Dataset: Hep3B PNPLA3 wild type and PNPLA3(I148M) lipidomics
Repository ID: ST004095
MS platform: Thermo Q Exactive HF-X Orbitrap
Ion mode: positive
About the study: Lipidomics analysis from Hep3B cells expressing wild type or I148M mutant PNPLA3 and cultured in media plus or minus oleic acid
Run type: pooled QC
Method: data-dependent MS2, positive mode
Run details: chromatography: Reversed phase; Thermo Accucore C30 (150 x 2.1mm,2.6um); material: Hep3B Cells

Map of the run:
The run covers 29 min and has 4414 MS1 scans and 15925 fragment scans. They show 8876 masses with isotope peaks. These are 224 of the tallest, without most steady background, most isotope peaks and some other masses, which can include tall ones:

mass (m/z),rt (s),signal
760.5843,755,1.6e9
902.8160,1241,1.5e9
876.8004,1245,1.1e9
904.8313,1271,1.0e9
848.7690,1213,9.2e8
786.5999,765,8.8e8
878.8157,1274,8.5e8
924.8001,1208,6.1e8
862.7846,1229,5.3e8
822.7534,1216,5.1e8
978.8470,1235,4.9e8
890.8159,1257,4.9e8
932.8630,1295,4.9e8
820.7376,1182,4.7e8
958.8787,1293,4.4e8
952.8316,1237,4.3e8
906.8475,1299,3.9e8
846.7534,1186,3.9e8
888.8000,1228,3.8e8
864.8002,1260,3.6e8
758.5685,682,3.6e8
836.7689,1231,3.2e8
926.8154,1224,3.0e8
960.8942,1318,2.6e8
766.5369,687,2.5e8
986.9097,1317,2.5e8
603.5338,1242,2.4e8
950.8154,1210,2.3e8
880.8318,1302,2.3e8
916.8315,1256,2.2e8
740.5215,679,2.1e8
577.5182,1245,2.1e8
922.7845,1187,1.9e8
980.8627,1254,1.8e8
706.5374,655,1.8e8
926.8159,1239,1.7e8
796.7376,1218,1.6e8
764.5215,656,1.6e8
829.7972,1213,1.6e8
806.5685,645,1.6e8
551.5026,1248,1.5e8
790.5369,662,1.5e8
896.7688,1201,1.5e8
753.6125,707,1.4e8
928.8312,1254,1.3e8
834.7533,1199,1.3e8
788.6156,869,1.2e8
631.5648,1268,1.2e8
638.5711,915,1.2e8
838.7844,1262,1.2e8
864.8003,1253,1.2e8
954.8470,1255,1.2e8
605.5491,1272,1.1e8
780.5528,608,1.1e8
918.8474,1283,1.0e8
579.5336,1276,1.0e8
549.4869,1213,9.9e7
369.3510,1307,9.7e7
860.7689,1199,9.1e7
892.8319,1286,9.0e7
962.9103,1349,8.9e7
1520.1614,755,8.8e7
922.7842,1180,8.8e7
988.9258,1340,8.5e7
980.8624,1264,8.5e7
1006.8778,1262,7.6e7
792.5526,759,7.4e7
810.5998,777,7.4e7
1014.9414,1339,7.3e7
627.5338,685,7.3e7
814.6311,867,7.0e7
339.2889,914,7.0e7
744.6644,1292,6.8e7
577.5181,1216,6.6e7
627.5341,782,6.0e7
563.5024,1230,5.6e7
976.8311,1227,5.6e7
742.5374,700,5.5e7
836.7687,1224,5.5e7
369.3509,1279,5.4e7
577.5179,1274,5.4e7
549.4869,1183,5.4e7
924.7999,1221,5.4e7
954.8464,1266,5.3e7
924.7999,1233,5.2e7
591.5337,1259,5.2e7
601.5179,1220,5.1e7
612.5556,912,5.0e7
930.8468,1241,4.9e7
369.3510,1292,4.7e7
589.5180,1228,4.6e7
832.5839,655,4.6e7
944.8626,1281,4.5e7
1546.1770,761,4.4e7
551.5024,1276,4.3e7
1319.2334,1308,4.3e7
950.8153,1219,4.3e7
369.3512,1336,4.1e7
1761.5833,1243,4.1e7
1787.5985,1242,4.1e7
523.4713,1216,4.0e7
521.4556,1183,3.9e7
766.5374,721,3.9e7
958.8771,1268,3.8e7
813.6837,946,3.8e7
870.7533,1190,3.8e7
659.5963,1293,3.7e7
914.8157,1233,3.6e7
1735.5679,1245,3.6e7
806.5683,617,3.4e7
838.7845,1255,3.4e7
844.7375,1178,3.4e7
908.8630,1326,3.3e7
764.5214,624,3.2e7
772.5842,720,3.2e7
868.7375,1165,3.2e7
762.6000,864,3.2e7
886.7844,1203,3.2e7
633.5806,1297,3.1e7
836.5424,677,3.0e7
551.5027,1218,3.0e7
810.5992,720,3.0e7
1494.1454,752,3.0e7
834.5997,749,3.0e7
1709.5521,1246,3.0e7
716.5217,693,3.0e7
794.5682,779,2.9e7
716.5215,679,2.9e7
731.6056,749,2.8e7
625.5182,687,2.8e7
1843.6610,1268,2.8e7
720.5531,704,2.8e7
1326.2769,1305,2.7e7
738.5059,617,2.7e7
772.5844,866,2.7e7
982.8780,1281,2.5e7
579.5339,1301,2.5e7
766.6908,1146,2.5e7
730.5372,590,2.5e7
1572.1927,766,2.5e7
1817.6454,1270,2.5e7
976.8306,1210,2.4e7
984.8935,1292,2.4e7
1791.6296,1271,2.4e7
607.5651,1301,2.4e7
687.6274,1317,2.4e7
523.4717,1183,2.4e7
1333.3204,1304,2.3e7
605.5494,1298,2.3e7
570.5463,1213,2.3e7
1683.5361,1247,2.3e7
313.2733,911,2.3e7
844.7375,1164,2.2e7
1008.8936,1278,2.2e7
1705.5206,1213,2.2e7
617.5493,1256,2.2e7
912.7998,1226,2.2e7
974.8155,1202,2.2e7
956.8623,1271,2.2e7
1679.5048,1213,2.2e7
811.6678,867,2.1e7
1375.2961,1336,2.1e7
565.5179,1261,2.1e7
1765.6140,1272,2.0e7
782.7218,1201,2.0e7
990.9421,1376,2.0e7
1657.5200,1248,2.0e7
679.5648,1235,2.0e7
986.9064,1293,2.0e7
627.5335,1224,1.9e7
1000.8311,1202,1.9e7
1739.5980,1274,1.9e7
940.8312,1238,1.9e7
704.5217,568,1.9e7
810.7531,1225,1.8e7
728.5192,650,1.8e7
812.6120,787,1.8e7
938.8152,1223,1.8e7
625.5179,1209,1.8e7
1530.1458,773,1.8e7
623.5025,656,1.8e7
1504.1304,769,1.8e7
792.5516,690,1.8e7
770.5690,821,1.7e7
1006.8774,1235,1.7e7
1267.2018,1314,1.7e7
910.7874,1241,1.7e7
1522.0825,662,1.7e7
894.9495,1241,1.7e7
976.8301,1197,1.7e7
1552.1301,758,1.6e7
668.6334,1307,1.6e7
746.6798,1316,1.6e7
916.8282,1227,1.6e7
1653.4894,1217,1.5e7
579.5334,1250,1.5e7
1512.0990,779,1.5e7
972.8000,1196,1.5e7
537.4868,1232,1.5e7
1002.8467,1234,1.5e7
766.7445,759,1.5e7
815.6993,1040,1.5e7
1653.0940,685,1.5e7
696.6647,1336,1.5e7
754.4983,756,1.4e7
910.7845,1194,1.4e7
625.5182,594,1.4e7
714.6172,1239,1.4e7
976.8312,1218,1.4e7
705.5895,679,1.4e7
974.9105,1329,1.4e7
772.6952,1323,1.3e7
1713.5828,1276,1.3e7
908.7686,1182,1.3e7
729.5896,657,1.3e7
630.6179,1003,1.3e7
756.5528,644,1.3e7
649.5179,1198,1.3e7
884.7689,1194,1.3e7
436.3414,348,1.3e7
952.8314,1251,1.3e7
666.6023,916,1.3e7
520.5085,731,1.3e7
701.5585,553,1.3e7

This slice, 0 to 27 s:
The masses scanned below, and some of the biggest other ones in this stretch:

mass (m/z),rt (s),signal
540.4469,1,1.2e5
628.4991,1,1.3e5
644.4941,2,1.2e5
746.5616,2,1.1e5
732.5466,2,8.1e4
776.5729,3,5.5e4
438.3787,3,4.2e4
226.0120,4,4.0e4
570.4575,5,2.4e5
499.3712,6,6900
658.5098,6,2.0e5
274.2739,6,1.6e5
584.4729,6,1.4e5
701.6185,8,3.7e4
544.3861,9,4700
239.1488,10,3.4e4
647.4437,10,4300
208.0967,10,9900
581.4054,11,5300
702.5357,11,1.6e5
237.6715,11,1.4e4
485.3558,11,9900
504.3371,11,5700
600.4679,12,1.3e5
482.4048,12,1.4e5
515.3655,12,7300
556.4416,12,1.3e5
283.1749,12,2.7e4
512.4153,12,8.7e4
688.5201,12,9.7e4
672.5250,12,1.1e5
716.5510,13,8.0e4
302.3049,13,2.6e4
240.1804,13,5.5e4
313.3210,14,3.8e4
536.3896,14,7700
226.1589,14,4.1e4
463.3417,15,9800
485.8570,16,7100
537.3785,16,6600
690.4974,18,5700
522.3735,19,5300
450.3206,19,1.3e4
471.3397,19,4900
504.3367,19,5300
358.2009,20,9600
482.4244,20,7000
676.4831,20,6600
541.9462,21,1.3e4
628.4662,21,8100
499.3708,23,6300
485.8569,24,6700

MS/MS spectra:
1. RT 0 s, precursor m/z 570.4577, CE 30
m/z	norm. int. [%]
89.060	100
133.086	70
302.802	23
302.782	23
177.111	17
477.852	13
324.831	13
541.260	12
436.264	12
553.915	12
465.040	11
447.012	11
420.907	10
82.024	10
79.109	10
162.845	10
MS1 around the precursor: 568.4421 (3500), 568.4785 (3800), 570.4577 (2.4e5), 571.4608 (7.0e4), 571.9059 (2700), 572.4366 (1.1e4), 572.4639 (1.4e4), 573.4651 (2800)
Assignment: No annotation.

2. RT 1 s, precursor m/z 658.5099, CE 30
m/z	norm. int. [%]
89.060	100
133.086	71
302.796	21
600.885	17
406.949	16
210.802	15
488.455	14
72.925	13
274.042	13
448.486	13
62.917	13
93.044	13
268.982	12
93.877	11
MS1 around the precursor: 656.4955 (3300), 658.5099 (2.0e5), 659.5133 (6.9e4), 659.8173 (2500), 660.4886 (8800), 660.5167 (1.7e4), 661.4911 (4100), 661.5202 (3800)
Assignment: Ion C33H72NO11+, likely [M+NH4]+ of C33H68O11; structure open. Likely class: Organooxygen compounds. This scan alone may not settle the call.
Peak assignments:
  m/z 133.086 C6H13O3+
  m/z 89.060 C4H9O2+

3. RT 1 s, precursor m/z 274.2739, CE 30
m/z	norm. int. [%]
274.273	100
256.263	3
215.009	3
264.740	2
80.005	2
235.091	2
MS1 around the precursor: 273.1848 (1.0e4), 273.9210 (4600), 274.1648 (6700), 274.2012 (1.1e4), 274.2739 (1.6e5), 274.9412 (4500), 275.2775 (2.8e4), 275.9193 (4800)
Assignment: Ion formula probably C16H36NO2+.

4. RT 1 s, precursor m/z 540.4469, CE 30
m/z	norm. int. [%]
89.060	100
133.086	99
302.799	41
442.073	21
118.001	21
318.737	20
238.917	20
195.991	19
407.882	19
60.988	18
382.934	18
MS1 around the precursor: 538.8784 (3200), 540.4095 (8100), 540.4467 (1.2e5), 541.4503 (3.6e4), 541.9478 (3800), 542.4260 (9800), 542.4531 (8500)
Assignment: No confident match or formula.

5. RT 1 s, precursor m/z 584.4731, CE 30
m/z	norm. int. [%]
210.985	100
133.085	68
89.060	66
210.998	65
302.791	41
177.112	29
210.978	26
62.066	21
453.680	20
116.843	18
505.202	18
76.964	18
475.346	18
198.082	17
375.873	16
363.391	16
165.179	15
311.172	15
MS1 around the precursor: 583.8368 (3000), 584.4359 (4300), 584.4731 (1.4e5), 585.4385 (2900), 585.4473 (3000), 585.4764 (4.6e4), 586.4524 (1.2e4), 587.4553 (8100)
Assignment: Ion formula probably C30H66NO9+. This scan alone may not settle the call. Much of the strong signal is not assigned to this ion.

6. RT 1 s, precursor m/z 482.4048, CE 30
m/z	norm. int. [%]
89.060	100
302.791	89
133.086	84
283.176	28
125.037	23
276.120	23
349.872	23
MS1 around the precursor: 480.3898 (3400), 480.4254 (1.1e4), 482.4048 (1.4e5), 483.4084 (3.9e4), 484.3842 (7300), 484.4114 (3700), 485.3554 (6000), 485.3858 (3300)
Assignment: Ion formula probably C25H56NO7+. This spectrum alone may not be enough to confirm it.
Peak assignments:
  m/z 283.176 C12H27O7+
Candidates for C25H52O7 [M+NH4]+, with the chance of each:
  CCCCCCCCCCCCCOCCOCCOCCOCCOCCOCCO (0.18)
  CCCCCCCCCCCC(C)OCCOCCOCCOCCOCCOCCO (in silico) (0.04)
  other (0.78)

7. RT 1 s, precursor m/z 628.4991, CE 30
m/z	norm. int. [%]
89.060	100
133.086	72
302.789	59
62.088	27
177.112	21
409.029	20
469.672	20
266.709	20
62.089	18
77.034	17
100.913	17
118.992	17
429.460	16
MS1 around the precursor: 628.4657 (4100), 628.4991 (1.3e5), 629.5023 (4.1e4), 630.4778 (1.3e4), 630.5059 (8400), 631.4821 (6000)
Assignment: Ion formula probably C32H70NO10+. This spectrum alone may not be enough to confirm it. Much of the strong signal is not assigned to this ion.

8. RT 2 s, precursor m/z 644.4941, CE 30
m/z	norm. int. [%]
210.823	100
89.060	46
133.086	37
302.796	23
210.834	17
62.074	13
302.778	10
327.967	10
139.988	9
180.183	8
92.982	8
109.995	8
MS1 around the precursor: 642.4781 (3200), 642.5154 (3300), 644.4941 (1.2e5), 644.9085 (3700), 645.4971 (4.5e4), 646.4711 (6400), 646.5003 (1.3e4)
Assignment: Ion formula probably C32H70NO11+. This scan alone may not settle the call. Much of the strong signal is not assigned to this ion.

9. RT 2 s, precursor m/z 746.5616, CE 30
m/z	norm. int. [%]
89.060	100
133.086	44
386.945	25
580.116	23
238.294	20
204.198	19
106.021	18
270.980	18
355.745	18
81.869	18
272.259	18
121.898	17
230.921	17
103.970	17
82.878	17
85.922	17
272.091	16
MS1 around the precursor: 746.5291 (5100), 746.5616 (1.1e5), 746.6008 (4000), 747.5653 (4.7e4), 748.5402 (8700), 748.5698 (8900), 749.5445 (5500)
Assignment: No annotation.

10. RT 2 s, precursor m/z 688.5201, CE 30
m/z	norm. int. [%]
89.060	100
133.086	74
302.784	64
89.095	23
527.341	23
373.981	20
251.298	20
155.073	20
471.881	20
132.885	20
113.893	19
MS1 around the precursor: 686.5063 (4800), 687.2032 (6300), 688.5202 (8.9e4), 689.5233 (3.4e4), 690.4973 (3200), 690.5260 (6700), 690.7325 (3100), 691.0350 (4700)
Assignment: Ion formula probably C34H74NO12+.
Peak assignments:
  m/z 155.073 C11H9N+•
  m/z 133.086 C6H13O3+
  m/z 89.095 C5H13O+
  m/z 89.060 C4H9O2+
Candidates for C34H70O12 [M+NH4]+, with the chance of each:
  CCCCCCCCCCCCOCCOCCOCCOCCOCCOCCOCCOCCOCCOCCOCCO (0.16)
  other (0.84)

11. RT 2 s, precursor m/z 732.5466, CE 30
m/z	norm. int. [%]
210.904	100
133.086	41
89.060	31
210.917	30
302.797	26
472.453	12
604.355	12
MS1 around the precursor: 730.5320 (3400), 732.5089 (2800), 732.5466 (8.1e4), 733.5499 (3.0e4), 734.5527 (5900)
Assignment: No confident match or formula.

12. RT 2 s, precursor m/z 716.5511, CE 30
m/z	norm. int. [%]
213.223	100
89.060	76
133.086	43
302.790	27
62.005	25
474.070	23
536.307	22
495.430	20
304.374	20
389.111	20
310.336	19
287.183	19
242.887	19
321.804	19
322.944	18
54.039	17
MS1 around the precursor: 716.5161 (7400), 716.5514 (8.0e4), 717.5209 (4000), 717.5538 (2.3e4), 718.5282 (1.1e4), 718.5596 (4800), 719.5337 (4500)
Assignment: No annotation.

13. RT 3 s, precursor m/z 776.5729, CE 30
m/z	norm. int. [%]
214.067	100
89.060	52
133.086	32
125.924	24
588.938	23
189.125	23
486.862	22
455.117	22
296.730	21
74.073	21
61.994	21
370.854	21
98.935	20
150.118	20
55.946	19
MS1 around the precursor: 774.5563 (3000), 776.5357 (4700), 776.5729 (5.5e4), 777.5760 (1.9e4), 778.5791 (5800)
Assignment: No annotation.

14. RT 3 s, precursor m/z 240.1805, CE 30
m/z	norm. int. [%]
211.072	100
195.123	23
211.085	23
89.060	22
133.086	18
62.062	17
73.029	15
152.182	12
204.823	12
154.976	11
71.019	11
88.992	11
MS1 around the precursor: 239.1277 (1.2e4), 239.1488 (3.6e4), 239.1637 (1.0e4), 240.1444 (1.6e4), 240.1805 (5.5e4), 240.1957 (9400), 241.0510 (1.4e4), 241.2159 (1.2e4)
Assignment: Ion formula probably C10H26NO5+. This spectrum alone may not be enough to confirm it. Much of the strong signal is not assigned to this ion.

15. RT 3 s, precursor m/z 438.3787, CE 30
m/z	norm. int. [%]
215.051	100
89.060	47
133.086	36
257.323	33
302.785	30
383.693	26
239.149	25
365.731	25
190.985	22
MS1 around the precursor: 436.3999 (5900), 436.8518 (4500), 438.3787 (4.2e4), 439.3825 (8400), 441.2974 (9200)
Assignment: Ion formula probably C23H52NO6+. This spectrum alone may not be enough to confirm it.

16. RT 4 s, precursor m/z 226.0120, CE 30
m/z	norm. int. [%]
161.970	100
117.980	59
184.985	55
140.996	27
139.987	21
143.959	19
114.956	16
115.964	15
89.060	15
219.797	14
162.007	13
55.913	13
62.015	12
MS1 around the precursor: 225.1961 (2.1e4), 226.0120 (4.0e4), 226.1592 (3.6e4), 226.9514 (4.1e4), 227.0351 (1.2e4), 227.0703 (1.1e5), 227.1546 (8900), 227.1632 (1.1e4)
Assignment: Likely inorganic or metal-containing ion. The spectrum may be mixed.

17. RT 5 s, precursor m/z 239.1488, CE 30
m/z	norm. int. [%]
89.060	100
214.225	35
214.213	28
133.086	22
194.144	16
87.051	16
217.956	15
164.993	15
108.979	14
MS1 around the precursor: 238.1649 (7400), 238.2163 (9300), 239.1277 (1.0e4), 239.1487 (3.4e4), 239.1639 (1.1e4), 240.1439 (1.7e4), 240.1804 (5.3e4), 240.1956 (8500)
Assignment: The ion is C10H23O6+. This scan alone may not settle the call. Much of the strong signal is not assigned to this ion.

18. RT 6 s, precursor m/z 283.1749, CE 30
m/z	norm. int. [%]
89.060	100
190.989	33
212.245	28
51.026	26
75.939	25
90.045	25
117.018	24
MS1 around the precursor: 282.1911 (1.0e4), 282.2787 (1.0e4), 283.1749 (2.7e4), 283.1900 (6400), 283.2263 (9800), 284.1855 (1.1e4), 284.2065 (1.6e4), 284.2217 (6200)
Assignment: No confident match or formula.

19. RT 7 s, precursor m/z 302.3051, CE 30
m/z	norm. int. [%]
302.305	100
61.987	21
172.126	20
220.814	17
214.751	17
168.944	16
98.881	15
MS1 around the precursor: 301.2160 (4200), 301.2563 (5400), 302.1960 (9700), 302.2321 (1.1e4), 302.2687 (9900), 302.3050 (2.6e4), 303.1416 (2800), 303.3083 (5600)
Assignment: Ion formula probably C18H40NO2+. The spectrum may be mixed.

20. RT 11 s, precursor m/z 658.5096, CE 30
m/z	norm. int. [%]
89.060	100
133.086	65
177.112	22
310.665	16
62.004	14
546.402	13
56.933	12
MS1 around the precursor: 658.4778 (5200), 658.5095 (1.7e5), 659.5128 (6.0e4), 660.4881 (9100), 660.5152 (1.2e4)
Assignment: Ion C33H72NO11+, likely [M+NH4]+ of C33H68O11; structure open. Likely class: Organooxygen compounds.
Peak assignments:
  m/z 177.112 C8H17O4+
  m/z 133.086 C6H13O3+
  m/z 89.060 C4H9O2+

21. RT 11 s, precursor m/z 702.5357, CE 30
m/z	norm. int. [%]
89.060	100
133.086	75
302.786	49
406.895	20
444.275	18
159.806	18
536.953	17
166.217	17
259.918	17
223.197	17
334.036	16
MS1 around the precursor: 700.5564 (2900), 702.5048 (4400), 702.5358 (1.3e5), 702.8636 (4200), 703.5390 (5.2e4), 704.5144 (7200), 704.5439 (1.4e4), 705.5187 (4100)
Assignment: No confident match or formula.

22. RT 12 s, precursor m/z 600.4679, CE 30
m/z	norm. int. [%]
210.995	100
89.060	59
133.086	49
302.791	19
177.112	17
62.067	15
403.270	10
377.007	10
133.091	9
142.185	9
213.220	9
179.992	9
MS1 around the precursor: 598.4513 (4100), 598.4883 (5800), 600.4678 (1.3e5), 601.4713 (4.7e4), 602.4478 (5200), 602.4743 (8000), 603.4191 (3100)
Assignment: The ion is C30H66NO10+.

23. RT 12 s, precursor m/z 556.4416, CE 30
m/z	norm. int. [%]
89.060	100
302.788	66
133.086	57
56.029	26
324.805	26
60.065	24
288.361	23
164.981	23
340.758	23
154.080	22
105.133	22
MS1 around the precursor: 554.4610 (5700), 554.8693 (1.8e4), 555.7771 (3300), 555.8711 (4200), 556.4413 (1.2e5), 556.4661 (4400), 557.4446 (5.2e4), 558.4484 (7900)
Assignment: Ion formula probably C28H62NO9+. Much of the strong signal is not assigned to this ion.

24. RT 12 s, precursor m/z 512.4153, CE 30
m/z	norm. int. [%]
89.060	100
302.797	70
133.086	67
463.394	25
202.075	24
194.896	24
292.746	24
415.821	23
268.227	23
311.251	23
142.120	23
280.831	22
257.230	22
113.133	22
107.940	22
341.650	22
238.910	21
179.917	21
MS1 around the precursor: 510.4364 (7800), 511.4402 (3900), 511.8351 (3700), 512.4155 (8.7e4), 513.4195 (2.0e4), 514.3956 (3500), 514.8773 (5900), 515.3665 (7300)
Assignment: Unassigned.

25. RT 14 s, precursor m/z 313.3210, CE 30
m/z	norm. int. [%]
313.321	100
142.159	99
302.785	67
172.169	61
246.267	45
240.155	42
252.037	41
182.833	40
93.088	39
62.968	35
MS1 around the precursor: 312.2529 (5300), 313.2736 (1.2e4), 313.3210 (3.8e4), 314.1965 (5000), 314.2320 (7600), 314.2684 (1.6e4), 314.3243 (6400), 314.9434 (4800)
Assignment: Ion formula probably C19H41N2O+.

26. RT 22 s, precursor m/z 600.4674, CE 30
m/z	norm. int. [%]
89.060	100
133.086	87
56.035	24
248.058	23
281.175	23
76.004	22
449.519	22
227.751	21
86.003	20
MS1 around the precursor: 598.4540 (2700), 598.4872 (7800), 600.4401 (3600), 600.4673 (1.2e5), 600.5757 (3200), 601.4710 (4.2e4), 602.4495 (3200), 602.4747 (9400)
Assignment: The ion is C30H66NO10+.
Peak assignments:
  m/z 281.175 C16H25O4+
  m/z 133.086 C6H13O3+
  m/z 89.060 C4H9O2+

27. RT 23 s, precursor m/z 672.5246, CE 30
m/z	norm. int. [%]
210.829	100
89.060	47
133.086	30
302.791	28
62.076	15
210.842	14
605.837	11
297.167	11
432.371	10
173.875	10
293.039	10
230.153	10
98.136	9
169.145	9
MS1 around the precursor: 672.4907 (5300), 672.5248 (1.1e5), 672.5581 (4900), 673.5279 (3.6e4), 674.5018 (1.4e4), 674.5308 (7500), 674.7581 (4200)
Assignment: Not annotated.

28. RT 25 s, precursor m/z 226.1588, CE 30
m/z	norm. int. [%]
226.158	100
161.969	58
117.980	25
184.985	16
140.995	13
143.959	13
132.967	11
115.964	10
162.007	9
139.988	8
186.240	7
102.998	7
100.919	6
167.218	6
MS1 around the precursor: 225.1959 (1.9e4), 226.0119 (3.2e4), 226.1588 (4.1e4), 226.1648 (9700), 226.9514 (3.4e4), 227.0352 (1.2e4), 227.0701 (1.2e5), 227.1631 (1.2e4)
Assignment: Likely inorganic or metal-containing ion. The spectrum may be mixed.

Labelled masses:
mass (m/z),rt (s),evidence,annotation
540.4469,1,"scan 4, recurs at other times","unknown (perhaps background, or a peak's tail)"
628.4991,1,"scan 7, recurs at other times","tentatively C32H70NO10+ (the spectrum may be mixed) (perhaps background, or a peak's tail)"
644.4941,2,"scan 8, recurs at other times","tentatively C32H70NO11+ (the spectrum may be mixed) (perhaps background, or a peak's tail)"
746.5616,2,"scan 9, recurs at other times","unknown (perhaps background, or a peak's tail)"
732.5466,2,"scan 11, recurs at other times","unknown (perhaps background, or a peak's tail)"
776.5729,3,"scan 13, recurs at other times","unknown (perhaps background, or a peak's tail)"
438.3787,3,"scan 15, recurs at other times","tentatively C23H52NO6+ (perhaps background, or a peak's tail)"
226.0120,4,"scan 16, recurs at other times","probably an inorganic or metal-containing ion (perhaps background, or a peak's tail)"
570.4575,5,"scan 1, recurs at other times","unknown (perhaps background, or a peak's tail)"
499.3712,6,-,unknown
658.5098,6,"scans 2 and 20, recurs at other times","probably C33H68O11 [M+NH4]+ (perhaps background, or a peak's tail)"
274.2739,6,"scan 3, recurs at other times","tentatively C16H36NO2+ (perhaps background, or a peak's tail)"
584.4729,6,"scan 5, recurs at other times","tentatively C30H66NO9+ (the spectrum may be mixed) (perhaps background, or a peak's tail)"
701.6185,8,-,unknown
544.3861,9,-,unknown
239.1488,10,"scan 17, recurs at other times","probably C10H23O6+ (the spectrum may be mixed) (perhaps background, or a peak's tail)"
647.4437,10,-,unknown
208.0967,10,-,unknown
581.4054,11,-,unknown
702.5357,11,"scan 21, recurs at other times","unknown (perhaps background, or a peak's tail)"
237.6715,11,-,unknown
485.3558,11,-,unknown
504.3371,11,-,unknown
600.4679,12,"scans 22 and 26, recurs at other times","probably C30H66NO10+ (perhaps background, or a peak's tail)"
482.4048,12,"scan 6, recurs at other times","tentatively C25H56NO7+ (perhaps background, or a peak's tail)"
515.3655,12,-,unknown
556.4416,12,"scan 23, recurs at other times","tentatively C28H62NO9+ (the spectrum may be mixed) (perhaps background, or a peak's tail)"
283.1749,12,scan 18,unknown
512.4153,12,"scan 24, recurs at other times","unknown (perhaps background, or a peak's tail)"
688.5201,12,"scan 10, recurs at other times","tentatively C34H74NO12+ (perhaps background, or a peak's tail)"
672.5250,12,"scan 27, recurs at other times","unknown (perhaps background, or a peak's tail)"
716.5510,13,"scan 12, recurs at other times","unknown (perhaps background, or a peak's tail)"
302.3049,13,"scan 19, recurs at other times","tentatively C18H40NO2+ (the spectrum may be mixed) (perhaps background, or a peak's tail)"
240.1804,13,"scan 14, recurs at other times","tentatively C10H26NO5+ (the spectrum may be mixed) (perhaps background, or a peak's tail)"
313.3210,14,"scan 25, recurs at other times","tentatively C19H41N2O+ (perhaps background, or a peak's tail)"
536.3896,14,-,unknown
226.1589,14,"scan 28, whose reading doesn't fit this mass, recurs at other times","unknown (perhaps background, or a peak's tail)"
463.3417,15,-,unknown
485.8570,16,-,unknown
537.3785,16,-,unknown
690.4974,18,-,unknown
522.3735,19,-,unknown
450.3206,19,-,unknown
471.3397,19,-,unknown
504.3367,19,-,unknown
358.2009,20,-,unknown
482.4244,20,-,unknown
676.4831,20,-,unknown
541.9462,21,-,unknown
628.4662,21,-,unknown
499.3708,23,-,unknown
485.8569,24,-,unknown